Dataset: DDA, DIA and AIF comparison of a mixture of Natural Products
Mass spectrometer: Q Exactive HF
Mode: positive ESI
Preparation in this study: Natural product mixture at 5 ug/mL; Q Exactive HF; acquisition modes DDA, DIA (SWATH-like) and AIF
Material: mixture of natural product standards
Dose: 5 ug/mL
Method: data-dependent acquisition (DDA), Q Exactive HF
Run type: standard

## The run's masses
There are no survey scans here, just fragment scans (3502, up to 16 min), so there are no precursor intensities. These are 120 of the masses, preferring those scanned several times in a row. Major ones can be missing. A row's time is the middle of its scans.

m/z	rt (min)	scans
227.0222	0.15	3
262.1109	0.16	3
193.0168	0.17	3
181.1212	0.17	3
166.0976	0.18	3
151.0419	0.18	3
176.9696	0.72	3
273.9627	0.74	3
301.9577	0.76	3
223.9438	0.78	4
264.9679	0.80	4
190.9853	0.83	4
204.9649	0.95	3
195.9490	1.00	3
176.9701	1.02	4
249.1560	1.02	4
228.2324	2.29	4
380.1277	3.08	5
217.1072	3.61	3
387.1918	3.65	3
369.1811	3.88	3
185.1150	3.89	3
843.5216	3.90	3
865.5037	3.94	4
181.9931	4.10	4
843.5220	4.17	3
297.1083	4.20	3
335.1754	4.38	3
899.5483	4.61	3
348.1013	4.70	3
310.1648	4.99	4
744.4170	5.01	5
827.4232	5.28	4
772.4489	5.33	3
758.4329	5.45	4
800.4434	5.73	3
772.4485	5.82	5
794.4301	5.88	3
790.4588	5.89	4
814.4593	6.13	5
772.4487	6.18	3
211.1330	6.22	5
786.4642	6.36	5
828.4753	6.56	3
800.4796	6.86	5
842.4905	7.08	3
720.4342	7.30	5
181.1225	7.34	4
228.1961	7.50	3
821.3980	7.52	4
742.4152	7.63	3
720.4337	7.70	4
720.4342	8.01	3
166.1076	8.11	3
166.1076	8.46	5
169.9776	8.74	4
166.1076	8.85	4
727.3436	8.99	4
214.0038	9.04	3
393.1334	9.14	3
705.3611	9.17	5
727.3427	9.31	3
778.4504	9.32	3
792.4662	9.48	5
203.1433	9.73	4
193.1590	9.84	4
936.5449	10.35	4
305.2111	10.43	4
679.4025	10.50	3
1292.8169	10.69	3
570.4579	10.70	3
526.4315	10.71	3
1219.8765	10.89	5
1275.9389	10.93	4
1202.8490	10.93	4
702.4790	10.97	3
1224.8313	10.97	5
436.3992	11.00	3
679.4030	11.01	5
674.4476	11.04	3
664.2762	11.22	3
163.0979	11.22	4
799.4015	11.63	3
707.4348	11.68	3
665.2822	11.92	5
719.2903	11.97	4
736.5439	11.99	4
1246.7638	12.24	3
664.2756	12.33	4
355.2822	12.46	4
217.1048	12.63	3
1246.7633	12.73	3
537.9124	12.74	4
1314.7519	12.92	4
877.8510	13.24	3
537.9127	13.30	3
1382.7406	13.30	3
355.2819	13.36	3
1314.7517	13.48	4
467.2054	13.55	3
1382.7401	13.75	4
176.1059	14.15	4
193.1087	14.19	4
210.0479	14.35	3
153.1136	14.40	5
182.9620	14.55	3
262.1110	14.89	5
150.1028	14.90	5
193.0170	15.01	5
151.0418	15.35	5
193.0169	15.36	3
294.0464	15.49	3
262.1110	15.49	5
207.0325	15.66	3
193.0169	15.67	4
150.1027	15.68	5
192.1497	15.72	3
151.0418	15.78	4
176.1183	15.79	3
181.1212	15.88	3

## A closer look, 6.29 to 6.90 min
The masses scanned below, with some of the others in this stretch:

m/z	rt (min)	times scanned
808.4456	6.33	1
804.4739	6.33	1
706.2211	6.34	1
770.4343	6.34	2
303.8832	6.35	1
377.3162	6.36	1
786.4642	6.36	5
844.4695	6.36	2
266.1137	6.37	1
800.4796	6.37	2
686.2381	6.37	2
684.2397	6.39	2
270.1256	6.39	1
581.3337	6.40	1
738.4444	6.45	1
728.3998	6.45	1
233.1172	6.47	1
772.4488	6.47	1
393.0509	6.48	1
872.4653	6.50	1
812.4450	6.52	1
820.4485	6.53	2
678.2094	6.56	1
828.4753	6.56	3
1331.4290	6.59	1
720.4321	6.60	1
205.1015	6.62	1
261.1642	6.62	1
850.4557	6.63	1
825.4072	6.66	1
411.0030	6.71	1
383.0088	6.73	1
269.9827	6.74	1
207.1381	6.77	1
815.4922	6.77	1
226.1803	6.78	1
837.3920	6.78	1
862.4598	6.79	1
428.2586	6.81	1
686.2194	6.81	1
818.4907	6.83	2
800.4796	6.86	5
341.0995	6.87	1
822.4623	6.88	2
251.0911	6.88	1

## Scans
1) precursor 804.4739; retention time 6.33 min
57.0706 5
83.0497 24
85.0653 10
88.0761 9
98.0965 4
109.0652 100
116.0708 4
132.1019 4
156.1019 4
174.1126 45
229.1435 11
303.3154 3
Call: The ion is C40H70NO15+.
Annotated peaks:
  57.0706: C4H9+
  83.0497: C5H7O+
  85.0653: C5H9O+
  88.0761: C4H10NO+
  109.0652: C7H9O+
  116.0708: C5H10NO2+
  132.1019: C6H14NO2+
  156.1019: C8H14NO2+
  174.1126: C8H16NO3+
  229.1435: C12H21O4+

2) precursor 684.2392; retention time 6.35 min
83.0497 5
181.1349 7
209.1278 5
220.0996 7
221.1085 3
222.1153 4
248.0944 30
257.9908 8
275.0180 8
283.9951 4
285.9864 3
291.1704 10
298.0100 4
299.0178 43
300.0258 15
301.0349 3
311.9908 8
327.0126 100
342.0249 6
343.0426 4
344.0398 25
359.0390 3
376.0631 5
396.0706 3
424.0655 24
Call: Ion C33H43BrN5O6+, likely [M+H]+ of C33H42BrN5O6; structure open. Likely class: Ergoline and derivatives.
Annotated peaks:
  83.0497: C5H7O+
  275.0180: C13H12BrN2+
  291.1704: C16H23N2O3+
  299.0178: C15H12BrN2+
  327.0126: C16H12BrN2O+
  342.0249: C16H13BrN3O+
  344.0398: C16H15BrN3O+
  424.0655: C21H19BrN3O2+

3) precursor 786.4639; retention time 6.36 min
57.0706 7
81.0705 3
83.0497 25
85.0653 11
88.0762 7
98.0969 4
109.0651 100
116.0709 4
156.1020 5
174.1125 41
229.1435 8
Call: [M+H]+ of Turimycin H-5 (C40H67NO14); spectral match. COC1C(O)CC(=O)OC(C)CC=CC=CC(O)C(C)CC(CC=O)C1OC1OC(C)C(OC2CC(C)(O)C(OC(=O)CC(C)C)C(C)O2)C(N(C)C)C1O. Belongs to Organooxygen compounds.
Annotated peaks:
  57.0706: C4H9+ (*CC(C)C)
  81.0705: C6H9+
  83.0497: C5H7O+
  85.0653: C5H9O+ (*C(=O)CC(C)C)
  88.0762: C4H10NO+
  98.0969: C6H12N+
  109.0651: C7H9O+
  116.0709: C5H10NO2+
  156.1020: C8H14NO2+
  174.1125: C8H16NO3+
  229.1435: C12H21O4+ (*C1CC(C)(O)C(OC(=O)CC(C)C)C(C)O1)

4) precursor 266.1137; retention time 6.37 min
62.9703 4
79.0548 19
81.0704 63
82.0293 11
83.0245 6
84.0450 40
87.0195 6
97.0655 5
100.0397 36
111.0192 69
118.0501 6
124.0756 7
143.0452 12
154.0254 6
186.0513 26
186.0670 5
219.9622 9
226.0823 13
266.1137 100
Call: Ion C12H16N3O4+, likely [M+H]+ of C12H15N3O4; structure open.
Annotated peaks:
  79.0548: C6H7+
  81.0704: C6H9+
  82.0293: C4H4NO+
  83.0245: C3H3N2O+
  84.0450: C4H6NO+
  87.0195: C2H3N2O2+
  97.0655: C6H9O+
  100.0397: C4H6NO2+
  111.0192: C4H3N2O2+
  118.0501: C4H8NO3+
  124.0756: C7H10NO+
  143.0452: C5H7N2O3+
  154.0254: C5H4N3O3+
  186.0513: C6H8N3O4+ (loss of C6H8)
  186.0670: C10H8N3O+
  226.0823: C9H12N3O4+ (loss of C3H4)
  266.1137: C12H16N3O4+ (precursor)

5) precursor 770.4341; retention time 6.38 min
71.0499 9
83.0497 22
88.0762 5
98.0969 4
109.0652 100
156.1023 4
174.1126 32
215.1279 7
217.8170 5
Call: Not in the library, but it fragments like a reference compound (COC1C(O)CC(=O)OC(C)C=CC=CCC(=O)C(C)CC(CC=O)C1OC1OC(C)C(OC2CC(C)(O)C(OC(=O)CC(C)C)C(C)O2)C(N(C)C)C1O) offset by -14.0157 = -CH2. Ion C39H64NO14+, neutral C39H63NO14. Likely change: one CH2 fewer (demethylated form or lower homolog).
Annotated peaks:
  71.0499: C4H7O+
  83.0497: C5H7O+
  88.0762: C4H10NO+
  98.0969: C6H12N+
  109.0652: C7H9O+
  156.1023: C8H14NO2+
  174.1126: C8H16NO3+
  215.1279: C11H19O4+

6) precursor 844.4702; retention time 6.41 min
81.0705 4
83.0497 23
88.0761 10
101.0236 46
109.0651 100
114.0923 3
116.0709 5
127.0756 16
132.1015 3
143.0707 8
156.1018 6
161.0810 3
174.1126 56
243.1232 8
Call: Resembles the [M+H]+ spectrum of Turimycin H-5 (COC1C(O)CC(=O)OC(C)CC=CC=CC(O)C(C)CC(CC=O)C1OC1OC(C)C(OC2CC(C)(O)C(OC(=O)CC(C)C)C(C)O2)C(N(C)C)C1O, m/z 786.4634); the precursor differs by +C2H2O2. Formula C42H69NO16, [M+H]+. Treat the relationship as a lead only.
Annotated peaks:
  81.0705: C6H9+
  83.0497: C5H7O+
  88.0761: C4H10NO+
  109.0651: C7H9O+
  114.0923: C6H12NO+
  116.0709: C5H10NO2+
  127.0756: C7H11O2+
  132.1015: C6H14NO2+
  143.0707: C7H11O3+
  156.1018: C8H14NO2+
  174.1126: C8H16NO3+
  243.1232: C12H19O5+

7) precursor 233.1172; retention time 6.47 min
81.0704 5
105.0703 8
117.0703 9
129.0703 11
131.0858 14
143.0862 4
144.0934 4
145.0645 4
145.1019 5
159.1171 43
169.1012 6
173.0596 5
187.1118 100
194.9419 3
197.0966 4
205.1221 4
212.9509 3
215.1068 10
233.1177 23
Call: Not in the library, but it fragments like Arglabin (C=C1C(=O)OC2C1CCC1(C)OC13CC=C(C)C23) offset by -14.0157 = -CH2. Formula C14H16O3, [M+H]+. Likely change: one CH2 fewer (demethylated form or lower homolog). Treat the relationship as a lead only.
Annotated peaks:
  105.0703: C8H9+
  117.0703: C9H9+
  129.0703: C10H9+
  131.0858: C10H11+
  143.0862: C11H11+ (loss of C3H6O3)
  145.0645: C10H9O+ (loss of C4H8O2)
  145.1019: C11H13+ (loss of C3H4O3)
  159.1171: C12H15+ (loss of C2H2O3)
  169.1012: C13H13+ (loss of CH2O2 + H2O)
  187.1118: C13H15O+ (loss of CH2O2)
  205.1221: C13H17O2+ (loss of CO)
  215.1068: C14H15O2+ (loss of H2O)
  233.1177: C14H17O3+ (precursor)

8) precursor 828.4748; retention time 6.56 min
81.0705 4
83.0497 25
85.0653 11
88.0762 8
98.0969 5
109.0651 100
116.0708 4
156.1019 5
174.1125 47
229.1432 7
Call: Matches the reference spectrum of josamycin. Formula C42H69NO15, ion [M+H]+, structure COC1C(OC(C)=O)CC(=O)OC(C)CC=CC=CC(O)C(C)CC(CC=O)C1OC1OC(C)C(OC2CC(C)(O)C(OC(=O)CC(C)C)C(C)O2)C(N(C)C)C1O. Belongs to Organooxygen compounds.
Annotated peaks:
  81.0705: C6H9+
  83.0497: C5H7O+
  85.0653: C5H9O+ (*C(=O)CC(C)C)
  88.0762: C4H10NO+
  98.0969: C6H12N+
  109.0651: C7H9O+
  116.0708: C5H10NO2+
  156.1019: C8H14NO2+
  174.1125: C8H16NO3+
  229.1432: C12H21O4+ (*C1CC(C)(O)C(OC(=O)CC(C)C)C(C)O1)

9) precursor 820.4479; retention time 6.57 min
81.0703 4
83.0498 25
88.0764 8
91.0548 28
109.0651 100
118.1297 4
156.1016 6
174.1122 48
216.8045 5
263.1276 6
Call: The ion is C43H66NO14+. Likely class: Organooxygen compounds.
Annotated peaks:
  81.0703: C6H9+
  83.0498: C5H7O+
  88.0764: C4H10NO+
  91.0548: C7H7+
  109.0651: C7H9O+
  156.1016: C8H14NO2+
  174.1122: C8H16NO3+
  263.1276: C15H19O4+

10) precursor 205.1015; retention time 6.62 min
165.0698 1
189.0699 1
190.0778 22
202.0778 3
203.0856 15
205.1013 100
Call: The ion is C16H13+.
Annotated peaks:
  189.0699: C15H9+ (loss of CH4)
  190.0778: C15H10+•
  205.1013: C16H13+ (precursor)

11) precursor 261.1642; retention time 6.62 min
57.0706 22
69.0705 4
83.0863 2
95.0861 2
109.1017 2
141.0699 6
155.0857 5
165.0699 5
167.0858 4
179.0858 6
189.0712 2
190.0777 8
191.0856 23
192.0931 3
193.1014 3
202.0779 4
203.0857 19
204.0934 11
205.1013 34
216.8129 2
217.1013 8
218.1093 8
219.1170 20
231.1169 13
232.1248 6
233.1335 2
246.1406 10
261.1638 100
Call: The ion is C20H21+.
Annotated peaks:
  57.0706: C4H9+
  69.0705: C5H9+
  83.0863: C6H11+
  95.0861: C7H11+
  109.1017: C8H13+
  141.0699: C11H9+
  155.0857: C12H11+
  165.0699: C13H9+ (loss of C7H12)
  167.0858: C13H11+ (loss of C7H10)
  179.0858: C14H11+ (loss of C6H10)
  190.0777: C15H10+•
  191.0856: C15H11+ (loss of C5H10)
  193.1014: C15H13+ (loss of C5H8)
  203.0857: C16H11+ (loss of C4H10)
  204.0934: C16H12+•
  205.1013: C16H13+ (loss of C4H8)
  217.1013: C17H13+ (loss of C3H8)
  218.1093: C17H14+•
  219.1170: C17H15+ (loss of C3H6)
  231.1169: C18H15+ (loss of C2H6)
  232.1248: C18H16+•
  233.1335: C18H17+ (loss of C2H4)
  246.1406: C19H18+•
  261.1638: C20H21+ (precursor)

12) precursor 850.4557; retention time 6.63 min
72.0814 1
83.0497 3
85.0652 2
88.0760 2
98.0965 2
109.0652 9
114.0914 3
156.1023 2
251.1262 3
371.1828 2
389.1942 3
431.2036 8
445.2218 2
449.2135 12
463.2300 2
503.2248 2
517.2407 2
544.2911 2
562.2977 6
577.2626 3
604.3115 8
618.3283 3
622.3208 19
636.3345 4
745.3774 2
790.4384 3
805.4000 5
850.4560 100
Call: Appears at about the same time as scan 8, and the two masses fit one molecule, C42H69NO15, as [M+H]+ there and [M+Na]+ here. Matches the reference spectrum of josamycin. Formula C42H69NO15, ion [M+Na]+, structure COC1C(OC(C)=O)CC(=O)OC(C)CC=CC=CC(O)C(C)CC(CC=O)C1OC1OC(C)C(OC2CC(C)(O)C(OC(=O)CC(C)C)C(C)O2)C(N(C)C)C1O. No standard was run, so an isomer is possible. Compound class: Organic oxygen compounds > Organooxygen compounds.
Annotated peaks:
  72.0814: C4H10N+
  83.0497: C5H7O+
  85.0652: C5H9O+ (*C(=O)CC(C)C)
  88.0760: C4H10NO+
  98.0965: C6H12N+
  109.0652: C7H9O+
  114.0914: C6H12NO+
  156.1023: C8H14NO2+
  251.1262: C12H20NaO4+
  371.1828: C20H28NaO5+
  389.1942: C20H30NaO6+
  431.2036: C22H32NaO7+
  503.2248: C25H36NaO9+
  517.2407: C26H38NaO9+
  544.2911: C30H42NO8+
  577.2626: C28H42NaO11+
  622.3208: C30H49NNaO11+
  745.3774: C38H58NaO13+
  805.4000: C40H62NaO15+ (loss of C2H7N)
  850.4560: C42H69NNaO15+ (precursor)

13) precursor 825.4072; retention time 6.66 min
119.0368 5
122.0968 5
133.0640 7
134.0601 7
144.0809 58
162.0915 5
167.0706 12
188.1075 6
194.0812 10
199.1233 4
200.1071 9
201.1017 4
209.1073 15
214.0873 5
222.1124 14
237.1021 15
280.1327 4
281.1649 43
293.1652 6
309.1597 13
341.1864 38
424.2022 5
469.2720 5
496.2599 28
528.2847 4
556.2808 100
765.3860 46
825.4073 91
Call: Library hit: CCC(=O)CC1CN(C=O)CCc2c([nH]c3ccccc23)C(C(=O)OC)(c2cc3c(cc2OC)N(C)C2C(O)(C(=O)OC)C(OC(C)=O)C4(CC)C=CCN5CCC32C54)C1; C46H56N4O10; [M+H]+. A positional isomer or stereoisomer could give the same spectrum. Class: Alkaloids and derivatives > Plumeran-type alkaloids.
Annotated peaks:
  122.0968: C8H12N+
  134.0601: C8H8NO+
  144.0809: C10H10N+
  162.0915: C10H12NO+
  167.0706: C9H11O3+
  188.1075: C12H14NO+
  194.0812: C10H12NO3+
  200.1071: C13H14NO+
  201.1017: C12H13N2O+
  209.1073: C14H13N2+
  214.0873: C13H12NO2+
  222.1124: C12H16NO3+
  237.1021: C15H13N2O+
  281.1649: C18H21N2O+
  293.1652: C19H21N2O+
  309.1597: C19H21N2O2+
  341.1864: C20H25N2O3+
  424.2022: C27H26N3O2+
  469.2720: C27H37N2O5+
  496.2599: C31H34N3O3+
  556.2808: C33H38N3O5+
  765.3860: C44H53N4O8+ (loss of C2H4O2)
  825.4073: C46H57N4O10+ (precursor)

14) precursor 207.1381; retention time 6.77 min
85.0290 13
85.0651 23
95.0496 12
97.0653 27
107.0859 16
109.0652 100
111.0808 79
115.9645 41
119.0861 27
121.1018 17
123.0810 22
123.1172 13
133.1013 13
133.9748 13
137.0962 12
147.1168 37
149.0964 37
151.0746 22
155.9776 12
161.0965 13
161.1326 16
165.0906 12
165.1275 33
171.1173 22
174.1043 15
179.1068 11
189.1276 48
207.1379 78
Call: The ion is C13H19O2+.
Annotated peaks:
  85.0290: C4H5O2+
  85.0651: C5H9O+
  95.0496: C6H7O+
  97.0653: C6H9O+
  107.0859: C8H11+
  109.0652: C7H9O+ (loss of C6H10O)
  111.0808: C7H11O+ (loss of C6H8O)
  119.0861: C9H11+ (loss of C4H8O2)
  121.1018: C9H13+ (loss of C4H6O2)
  123.0810: C8H11O+ (loss of C5H8O)
  123.1172: C9H15+ (loss of C4H4O2)
  133.1013: C10H13+ (loss of C3H6O2)
  137.0962: C9H13O+ (loss of C4H6O)
  147.1168: C11H15+ (loss of C2H4O2)
  149.0964: C10H13O+ (loss of C3H6O)
  151.0746: C9H11O2+ (loss of C4H8)
  161.0965: C11H13O+ (loss of C2H6O)
  161.1326: C12H17+ (loss of CH2O2)
  165.0906: C10H13O2+ (loss of C3H6)
  165.1275: C11H17O+ (loss of C2H2O)
  171.1173: C13H15+ (loss of 2 H2O)
  174.1043: C12H14O+•
  179.1068: C11H15O2+ (loss of C2H4)
  189.1276: C13H17O+ (loss of H2O)
  207.1379: C13H19O2+ (precursor)

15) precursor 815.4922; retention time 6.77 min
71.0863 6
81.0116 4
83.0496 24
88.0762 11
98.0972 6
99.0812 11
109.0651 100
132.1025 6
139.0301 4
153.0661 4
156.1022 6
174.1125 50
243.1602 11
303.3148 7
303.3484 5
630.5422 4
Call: The ion is C41H71N2O14+.
Annotated peaks:
  71.0863: C5H11+
  83.0496: C5H7O+
  88.0762: C4H10NO+
  98.0972: C6H12N+
  99.0812: C6H11O+
  109.0651: C7H9O+
  132.1025: C6H14NO2+
  156.1022: C8H14NO2+
  174.1125: C8H16NO3+
  243.1602: C13H23O4+

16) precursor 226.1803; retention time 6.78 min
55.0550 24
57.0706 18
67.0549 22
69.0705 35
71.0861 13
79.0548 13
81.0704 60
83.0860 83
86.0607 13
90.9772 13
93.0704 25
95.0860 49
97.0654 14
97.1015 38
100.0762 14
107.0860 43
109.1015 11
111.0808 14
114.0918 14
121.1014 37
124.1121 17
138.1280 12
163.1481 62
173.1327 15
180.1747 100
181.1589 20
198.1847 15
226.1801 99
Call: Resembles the [M+H-H2O]+ spectrum of FA 13:1;O2 (m/z 227.1642); the precursor differs by +HN -O. Ion formula C13H24NO2+. Suggests O replaced by NH (such as acid to amide). The formula is firmer than the structure.
Annotated peaks:
  55.0550: C4H7+
  57.0706: C4H9+
  67.0549: C5H7+
  69.0705: C5H9+
  71.0861: C5H11+
  79.0548: C6H7+
  81.0704: C6H9+
  83.0860: C6H11+
  93.0704: C7H9+
  95.0860: C7H11+
  97.0654: C6H9O+
  97.1015: C7H13+
  100.0762: C5H10NO+
  107.0860: C8H11+
  109.1015: C8H13+
  111.0808: C7H11O+
  114.0918: C6H12NO+
  121.1014: C9H13+
  124.1121: C8H14N+
  138.1280: C9H16N+ (loss of C4H8O2)
  163.1481: C12H19+ (loss of CH5NO2)
  180.1747: C12H22N+ (loss of CH2O2)
  181.1589: C12H21O+ (loss of CH3NO)
  226.1801: C13H24NO2+ (precursor)

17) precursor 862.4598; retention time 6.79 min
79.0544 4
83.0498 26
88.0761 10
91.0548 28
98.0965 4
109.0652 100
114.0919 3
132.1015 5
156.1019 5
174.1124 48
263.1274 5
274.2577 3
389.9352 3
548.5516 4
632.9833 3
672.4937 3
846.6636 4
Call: Ion C45H68NO15+, likely [M+H]+ of C45H67NO15; structure open. Likely class: Carboxylic acids and derivatives.
Annotated peaks:
  79.0544: C6H7+
  83.0498: C5H7O+
  88.0761: C4H10NO+
  91.0548: C7H7+
  98.0965: C6H12N+
  109.0652: C7H9O+
  132.1015: C6H14NO2+
  156.1019: C8H14NO2+
  174.1124: C8H16NO3+
  263.1274: C15H19O4+

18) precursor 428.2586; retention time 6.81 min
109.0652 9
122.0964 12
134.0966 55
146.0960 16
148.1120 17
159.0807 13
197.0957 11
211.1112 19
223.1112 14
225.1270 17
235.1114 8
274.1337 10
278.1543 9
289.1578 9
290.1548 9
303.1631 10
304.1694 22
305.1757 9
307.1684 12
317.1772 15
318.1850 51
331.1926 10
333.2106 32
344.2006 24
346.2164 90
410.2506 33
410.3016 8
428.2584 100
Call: The ion is C29H34NO2+. Likely class: Steroids and steroid derivatives.
Annotated peaks:
  109.0652: C7H9O+
  122.0964: C8H12N+
  134.0966: C9H12N+
  146.0960: C10H12N+
  148.1120: C10H14N+
  159.0807: C11H11O+
  197.0957: C14H13O+
  211.1112: C15H15O+
  223.1112: C16H15O+
  225.1270: C16H17O+
  235.1114: C17H15O+
  278.1543: C19H20NO+
  290.1548: C20H20NO+
  303.1631: C21H21NO+•
  304.1694: C21H22NO+
  317.1772: C22H23NO+•
  318.1850: C22H24NO+
  331.1926: C23H25NO+•
  344.2006: C24H26NO+ (loss of C5H8O)
  346.2164: C24H28NO+ (loss of C5H6O)
  428.2584: C29H34NO2+ (precursor)

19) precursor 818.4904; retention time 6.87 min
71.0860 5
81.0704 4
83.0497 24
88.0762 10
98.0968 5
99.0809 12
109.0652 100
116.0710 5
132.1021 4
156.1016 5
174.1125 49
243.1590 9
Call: The ion is C41H72NO15+.
Annotated peaks:
  71.0860: C5H11+
  83.0497: C5H7O+
  88.0762: C4H10NO+
  98.0968: C6H12N+
  99.0809: C6H11O+
  109.0652: C7H9O+
  116.0710: C5H10NO2+
  132.1021: C6H14NO2+
  156.1016: C8H14NO2+
  174.1125: C8H16NO3+
  243.1590: C13H23O4+

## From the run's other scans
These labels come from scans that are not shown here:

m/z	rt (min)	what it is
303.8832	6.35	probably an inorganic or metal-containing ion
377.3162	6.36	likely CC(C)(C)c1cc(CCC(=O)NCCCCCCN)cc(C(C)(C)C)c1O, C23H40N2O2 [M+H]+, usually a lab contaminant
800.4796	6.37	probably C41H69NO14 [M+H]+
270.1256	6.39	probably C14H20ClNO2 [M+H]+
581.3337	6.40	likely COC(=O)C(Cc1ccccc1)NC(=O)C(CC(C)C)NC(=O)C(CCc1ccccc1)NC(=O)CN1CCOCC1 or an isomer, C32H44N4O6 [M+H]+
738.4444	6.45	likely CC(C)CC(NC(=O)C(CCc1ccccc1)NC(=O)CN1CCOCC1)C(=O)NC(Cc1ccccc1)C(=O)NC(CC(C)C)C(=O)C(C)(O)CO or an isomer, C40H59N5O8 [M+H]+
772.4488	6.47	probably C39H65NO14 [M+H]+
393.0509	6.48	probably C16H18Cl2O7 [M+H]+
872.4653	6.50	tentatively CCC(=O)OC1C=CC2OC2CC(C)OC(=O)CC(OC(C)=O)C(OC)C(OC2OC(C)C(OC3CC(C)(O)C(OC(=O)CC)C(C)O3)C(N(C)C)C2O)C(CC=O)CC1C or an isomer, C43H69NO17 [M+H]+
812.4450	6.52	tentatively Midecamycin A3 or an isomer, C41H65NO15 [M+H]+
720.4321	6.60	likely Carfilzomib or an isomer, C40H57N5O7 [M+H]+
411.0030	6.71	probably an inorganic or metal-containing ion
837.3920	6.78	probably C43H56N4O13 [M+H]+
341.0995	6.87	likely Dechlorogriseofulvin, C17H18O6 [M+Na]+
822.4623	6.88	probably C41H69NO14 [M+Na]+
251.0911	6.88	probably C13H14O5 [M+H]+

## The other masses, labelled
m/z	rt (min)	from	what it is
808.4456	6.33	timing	probably [M+Na]+ of the molecule that gives 786.4642 (putatively Turimycin H-5)
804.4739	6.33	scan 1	C40H70NO15+
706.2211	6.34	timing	probably [M+Na]+ of the molecule that gives 684.2397 (C33H42BrN5O6)
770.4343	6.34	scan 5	C39H64NO14+
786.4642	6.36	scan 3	putatively Turimycin H-5, C40H67NO14 [M+H]+
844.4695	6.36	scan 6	probably C42H69NO16 [M+H]+
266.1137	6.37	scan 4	probably C12H15N3O4 [M+H]+
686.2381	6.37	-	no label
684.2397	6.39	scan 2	probably C33H42BrN5O6 [M+H]+
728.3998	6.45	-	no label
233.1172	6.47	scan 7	probably C14H16O3 [M+H]+
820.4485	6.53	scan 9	C43H66NO14+
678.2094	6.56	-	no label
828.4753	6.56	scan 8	putatively josamycin, C42H69NO15 [M+H]+
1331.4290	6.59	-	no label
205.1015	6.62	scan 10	C16H13+
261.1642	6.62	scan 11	C20H21+
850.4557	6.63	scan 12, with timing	probably [M+Na]+ of the molecule that gives 828.4753 (putatively josamycin)
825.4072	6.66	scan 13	putatively CCC(=O)CC1CN(C=O)CCc2c([nH]c3ccccc23)C(C(=O)OC)(c2cc3c(cc2OC)N(C)C2C(O)(C(=O)OC)C(OC(C)=O)C4(CC)C=CCN5CCC32C54)C1, C46H56N4O10 [M+H]+
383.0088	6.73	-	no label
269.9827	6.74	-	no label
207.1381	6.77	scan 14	C13H19O2+
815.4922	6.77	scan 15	C41H71N2O14+
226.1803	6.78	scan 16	C13H24NO2+
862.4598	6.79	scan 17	probably C45H67NO15 [M+H]+
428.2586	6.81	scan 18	C29H34NO2+
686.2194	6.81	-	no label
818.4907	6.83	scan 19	C41H72NO15+
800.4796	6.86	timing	probably [M+H]+ of the molecule that gives 822.4623 (C41H69NO14)

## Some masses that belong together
- At 6.36 min, 2 masses probably come from one molecule, putatively Turimycin H-5 (C40H67NO14): 786.4642 [M+H]+ and 808.4456 [M+Na]+.
- At 6.39 min, 2 masses probably come from one molecule, C33H42BrN5O6: 684.2397 [M+H]+ and 706.2211 [M+Na]+.
- At 6.56 min, 2 masses probably come from one molecule, putatively josamycin (C42H69NO15): 828.4753 [M+H]+ and 850.4557 [M+Na]+.
- At 6.88 min, 2 masses probably come from one molecule, C41H69NO14: 822.4623 [M+Na]+ and 800.4796 [M+H]+.